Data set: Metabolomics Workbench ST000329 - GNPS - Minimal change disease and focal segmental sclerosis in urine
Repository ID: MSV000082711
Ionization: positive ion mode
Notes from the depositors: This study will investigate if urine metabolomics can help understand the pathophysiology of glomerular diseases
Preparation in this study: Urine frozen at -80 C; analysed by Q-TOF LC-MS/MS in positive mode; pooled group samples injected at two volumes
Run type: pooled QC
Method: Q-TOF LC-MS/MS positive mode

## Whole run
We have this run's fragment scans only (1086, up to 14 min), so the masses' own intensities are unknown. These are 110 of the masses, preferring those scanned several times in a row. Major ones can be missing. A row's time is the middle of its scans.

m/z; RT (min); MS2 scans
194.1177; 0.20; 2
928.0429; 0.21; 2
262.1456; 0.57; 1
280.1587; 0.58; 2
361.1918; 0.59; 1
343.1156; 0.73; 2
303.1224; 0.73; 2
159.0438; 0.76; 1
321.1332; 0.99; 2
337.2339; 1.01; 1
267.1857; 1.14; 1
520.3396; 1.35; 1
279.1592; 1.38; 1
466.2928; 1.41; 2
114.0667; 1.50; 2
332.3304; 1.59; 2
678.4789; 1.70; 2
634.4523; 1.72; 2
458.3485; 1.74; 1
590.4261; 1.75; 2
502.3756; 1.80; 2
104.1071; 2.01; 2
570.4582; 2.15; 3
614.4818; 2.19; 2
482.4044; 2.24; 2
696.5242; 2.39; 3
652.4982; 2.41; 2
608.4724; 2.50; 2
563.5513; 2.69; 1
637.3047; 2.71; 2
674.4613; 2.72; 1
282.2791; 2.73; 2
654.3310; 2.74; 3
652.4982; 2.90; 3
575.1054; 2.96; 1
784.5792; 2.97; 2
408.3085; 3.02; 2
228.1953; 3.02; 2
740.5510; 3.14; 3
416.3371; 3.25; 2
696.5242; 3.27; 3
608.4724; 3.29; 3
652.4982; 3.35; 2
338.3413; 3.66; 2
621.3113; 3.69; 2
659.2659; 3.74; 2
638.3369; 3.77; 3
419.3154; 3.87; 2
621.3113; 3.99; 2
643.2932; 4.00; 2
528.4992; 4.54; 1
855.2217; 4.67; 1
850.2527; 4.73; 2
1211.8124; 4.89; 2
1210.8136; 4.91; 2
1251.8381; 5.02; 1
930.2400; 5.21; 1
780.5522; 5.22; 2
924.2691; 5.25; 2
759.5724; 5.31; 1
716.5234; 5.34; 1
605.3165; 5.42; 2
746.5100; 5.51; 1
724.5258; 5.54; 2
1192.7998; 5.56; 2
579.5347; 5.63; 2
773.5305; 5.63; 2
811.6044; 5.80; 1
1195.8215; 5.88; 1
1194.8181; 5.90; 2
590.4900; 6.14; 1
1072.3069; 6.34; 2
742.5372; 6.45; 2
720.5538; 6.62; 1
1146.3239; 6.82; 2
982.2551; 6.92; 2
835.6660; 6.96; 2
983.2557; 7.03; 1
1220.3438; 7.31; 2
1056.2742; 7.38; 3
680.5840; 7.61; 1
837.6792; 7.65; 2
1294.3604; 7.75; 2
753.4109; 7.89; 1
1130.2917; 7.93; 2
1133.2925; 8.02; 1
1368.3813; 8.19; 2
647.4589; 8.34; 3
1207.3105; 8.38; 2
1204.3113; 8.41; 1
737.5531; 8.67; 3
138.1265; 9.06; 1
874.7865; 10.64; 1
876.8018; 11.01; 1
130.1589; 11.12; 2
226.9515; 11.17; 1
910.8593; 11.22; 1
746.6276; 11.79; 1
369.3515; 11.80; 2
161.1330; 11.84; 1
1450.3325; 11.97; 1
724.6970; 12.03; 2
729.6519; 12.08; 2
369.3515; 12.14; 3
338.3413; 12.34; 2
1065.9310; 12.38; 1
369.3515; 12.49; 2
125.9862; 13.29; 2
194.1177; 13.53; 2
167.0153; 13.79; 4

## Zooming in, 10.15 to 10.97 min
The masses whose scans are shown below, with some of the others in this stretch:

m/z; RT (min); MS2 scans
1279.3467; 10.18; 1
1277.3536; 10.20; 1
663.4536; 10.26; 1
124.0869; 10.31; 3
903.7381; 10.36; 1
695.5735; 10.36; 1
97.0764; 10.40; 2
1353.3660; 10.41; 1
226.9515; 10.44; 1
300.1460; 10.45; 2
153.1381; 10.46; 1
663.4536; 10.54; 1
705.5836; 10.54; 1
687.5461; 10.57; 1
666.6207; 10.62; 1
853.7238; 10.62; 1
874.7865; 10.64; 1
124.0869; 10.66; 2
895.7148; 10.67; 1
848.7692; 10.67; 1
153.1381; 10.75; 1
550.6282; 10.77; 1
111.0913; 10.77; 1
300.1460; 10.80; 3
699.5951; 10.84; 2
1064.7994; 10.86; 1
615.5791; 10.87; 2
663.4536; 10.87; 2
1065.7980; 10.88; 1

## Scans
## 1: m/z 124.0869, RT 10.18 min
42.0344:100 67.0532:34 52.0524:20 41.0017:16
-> C6H10N3+; most likely C6H9N3 as [M+H]+. No structure assigned.
Annotated peaks: 67.0532 C5H7+ loss of CH3N3; 42.0344 C2H4N+ loss of C4H6N2

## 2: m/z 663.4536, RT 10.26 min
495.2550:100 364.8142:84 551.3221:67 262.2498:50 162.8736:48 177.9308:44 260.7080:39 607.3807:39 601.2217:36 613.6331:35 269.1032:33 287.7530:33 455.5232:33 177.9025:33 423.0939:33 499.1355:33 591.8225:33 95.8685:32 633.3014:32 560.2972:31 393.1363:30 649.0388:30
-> Tentative composition C42H64O4P+. Much of the strong signal is not assigned to this ion.

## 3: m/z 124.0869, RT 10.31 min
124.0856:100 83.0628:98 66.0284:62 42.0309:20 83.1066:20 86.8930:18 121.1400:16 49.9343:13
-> Tentative composition C6H10N3+. Much of the strong signal is not assigned to this ion.

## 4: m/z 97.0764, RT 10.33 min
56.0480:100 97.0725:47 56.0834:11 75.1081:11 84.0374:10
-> Tentative composition C5H9N2+.

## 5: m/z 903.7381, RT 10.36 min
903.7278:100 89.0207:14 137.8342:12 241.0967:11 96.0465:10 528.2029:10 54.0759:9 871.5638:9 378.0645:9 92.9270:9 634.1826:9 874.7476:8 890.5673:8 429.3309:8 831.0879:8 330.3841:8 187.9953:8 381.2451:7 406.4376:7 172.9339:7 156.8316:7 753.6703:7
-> Tentative composition C57H100NaO6+. Another ion of the same compound would help confirm this.

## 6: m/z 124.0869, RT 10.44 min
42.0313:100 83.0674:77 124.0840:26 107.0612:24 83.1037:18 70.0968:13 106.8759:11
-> C6H10N3+; most likely C6H9N3 as [M+H]+. No structure assigned. Much of the strong signal is not assigned to this ion.

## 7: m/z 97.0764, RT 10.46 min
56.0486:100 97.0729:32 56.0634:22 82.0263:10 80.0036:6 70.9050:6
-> Composition C5H9N2+; not identified further.
Annotated peaks: 56.0486 C3H6N+ loss of C2H3N

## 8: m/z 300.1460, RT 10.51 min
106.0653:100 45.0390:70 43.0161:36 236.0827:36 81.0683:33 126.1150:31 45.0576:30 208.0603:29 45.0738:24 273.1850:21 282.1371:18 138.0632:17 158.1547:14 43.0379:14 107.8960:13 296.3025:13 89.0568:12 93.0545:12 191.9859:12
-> No confident formula. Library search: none.

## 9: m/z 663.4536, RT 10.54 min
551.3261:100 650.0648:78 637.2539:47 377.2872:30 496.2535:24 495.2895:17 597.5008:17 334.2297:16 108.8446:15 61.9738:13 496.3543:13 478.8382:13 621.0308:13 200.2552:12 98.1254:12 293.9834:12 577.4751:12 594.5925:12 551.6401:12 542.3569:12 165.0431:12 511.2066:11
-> Tentatively Tris(2,4-di-tert-butylphenyl)phosphate, CC(C)(C)c1ccc(OP(=O)(Oc2ccc(C(C)(C)C)cc2C(C)(C)C)Oc2ccc(C(C)(C)C)cc2C(C)(C)C)c(C(C)(C)C)c1 or a related isomer (C42H63O4P, [M+H]+). Much of the strong signal is not assigned to this ion.

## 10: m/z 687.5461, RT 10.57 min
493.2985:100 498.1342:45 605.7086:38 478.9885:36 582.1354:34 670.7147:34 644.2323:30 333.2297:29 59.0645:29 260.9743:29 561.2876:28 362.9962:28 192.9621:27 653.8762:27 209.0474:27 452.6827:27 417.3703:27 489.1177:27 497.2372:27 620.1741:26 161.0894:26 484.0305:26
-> Tentative composition C45H76KO2+. Another ion of the same compound would help confirm this. Much of the strong signal is not assigned to this ion.

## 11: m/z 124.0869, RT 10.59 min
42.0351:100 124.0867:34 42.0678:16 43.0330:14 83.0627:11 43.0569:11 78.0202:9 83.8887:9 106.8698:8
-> Tentative composition C6H10N3+.

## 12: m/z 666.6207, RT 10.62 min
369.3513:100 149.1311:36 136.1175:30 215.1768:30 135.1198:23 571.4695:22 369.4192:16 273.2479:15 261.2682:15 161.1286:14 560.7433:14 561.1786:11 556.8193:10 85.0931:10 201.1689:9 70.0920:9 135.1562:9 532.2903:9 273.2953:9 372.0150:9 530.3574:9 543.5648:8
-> CE 18:2, C45H76O2, [M+NH4]+; cholesteryl ester by its class-specific fragments.
Annotated peaks: 369.3513 C27H45+; 149.1311 C11H17+

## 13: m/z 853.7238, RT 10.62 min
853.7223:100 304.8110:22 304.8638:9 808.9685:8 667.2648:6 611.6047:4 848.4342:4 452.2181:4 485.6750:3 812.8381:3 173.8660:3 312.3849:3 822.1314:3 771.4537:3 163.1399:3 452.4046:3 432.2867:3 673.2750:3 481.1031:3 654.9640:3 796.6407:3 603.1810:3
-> Composition C53H98NaO6+; not identified further. Another ion of the same compound would help confirm this.

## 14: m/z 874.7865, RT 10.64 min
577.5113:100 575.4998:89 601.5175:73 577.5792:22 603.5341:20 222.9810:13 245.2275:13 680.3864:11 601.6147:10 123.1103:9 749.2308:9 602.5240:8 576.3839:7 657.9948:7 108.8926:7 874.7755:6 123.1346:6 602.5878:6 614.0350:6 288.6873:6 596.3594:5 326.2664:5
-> Composition C55H104NO6+; not identified further.
Annotated peaks: 874.7755 precursor; 603.5341 C39H71O4+; 602.5878 C40H76NO2+; 601.5175 C39H69O4+; 575.4998 C37H67O4+; 326.2664 C19H36NO3+

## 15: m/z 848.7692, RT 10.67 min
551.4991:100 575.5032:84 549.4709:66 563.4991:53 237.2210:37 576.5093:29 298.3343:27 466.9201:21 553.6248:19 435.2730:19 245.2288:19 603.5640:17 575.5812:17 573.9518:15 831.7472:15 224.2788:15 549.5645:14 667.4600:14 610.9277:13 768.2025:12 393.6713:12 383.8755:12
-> Composition C53H102NO6+; not identified further.

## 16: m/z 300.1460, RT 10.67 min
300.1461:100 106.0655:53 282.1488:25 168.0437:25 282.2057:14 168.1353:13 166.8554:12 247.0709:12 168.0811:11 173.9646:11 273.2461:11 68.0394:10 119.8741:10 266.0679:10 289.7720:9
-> No confident formula. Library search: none.

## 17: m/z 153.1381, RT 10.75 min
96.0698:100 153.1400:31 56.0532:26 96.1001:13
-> Tentative composition C9H17N2+. Much of the strong signal is not assigned to this ion.

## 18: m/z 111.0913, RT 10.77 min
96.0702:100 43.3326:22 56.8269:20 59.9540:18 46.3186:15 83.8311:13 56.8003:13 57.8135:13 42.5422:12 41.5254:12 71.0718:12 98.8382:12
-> Tentative composition C6H11N2+. Much of the strong signal is not assigned to this ion.

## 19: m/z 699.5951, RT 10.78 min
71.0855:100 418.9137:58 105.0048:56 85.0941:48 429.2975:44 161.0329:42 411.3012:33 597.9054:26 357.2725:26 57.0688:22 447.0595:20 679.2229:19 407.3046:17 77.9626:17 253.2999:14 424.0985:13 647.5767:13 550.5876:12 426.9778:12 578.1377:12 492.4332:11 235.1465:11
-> No confident formula. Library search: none.

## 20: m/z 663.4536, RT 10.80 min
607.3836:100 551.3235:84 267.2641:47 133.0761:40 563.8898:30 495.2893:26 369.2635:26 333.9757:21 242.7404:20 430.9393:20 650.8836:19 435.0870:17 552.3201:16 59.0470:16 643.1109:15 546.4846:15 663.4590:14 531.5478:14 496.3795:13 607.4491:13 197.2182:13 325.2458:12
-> Tentative composition C42H64O4P+. Much of the strong signal is not assigned to this ion.

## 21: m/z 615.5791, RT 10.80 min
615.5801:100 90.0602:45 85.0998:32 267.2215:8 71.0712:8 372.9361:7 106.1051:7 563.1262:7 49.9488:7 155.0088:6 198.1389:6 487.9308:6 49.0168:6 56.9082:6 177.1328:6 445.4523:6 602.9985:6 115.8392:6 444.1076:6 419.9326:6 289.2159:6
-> Composition C38H76N2NaO2+; not identified further. Another ion of the same compound would help confirm this.

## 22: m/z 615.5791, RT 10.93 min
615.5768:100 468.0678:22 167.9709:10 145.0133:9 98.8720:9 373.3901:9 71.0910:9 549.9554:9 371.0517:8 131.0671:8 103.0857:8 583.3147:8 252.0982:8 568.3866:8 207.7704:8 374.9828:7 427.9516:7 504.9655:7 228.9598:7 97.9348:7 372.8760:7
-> Composition C38H76N2NaO2+; not identified further. Another ion of the same compound would help confirm this.

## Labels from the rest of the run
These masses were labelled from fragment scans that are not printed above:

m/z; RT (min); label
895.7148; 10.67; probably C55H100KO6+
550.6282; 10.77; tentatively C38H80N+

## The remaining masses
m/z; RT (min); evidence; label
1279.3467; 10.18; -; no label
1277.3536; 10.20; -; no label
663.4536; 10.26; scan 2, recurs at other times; tentatively C42H64O4P+ (the spectrum may be mixed) (perhaps background, or a peak's tail)
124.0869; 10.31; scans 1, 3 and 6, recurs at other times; probably C6H9N3 [M+H]+ (perhaps background, or a peak's tail)
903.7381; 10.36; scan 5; tentatively C57H100NaO6+
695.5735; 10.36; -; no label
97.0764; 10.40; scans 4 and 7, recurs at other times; tentatively C5H9N2+ (perhaps background, or a peak's tail)
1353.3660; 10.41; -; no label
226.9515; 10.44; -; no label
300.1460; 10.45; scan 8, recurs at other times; no label (perhaps background, or a peak's tail)
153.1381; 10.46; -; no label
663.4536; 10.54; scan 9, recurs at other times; tentatively Tris(2,4-di-tert-butylphenyl)phosphate or an isomer, C42H63O4P [M+H]+ (the spectrum may be mixed), usually a lab contaminant (perhaps background, or a peak's tail)
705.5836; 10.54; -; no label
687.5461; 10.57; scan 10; tentatively C45H76KO2+ (the spectrum may be mixed)
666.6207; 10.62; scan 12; CE 18:2, C45H76O2 [M+NH4]+
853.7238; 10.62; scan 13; probably C53H98NaO6+
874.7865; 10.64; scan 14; C55H104NO6+
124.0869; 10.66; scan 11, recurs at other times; tentatively C6H10N3+ (perhaps background, or a peak's tail)
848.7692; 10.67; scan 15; probably C53H102NO6+
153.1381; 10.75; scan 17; tentatively C9H17N2+ (the spectrum may be mixed)
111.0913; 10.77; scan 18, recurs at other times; tentatively C6H11N2+ (the spectrum may be mixed) (perhaps background, or a peak's tail)
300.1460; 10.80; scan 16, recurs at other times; no label (perhaps background, or a peak's tail)
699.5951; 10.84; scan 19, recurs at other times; no label (perhaps background, or a peak's tail)
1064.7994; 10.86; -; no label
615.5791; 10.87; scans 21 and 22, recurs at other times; probably C38H76N2NaO2+ (perhaps background, or a peak's tail)
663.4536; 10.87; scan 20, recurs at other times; tentatively C42H64O4P+ (the spectrum may be mixed) (perhaps background, or a peak's tail)
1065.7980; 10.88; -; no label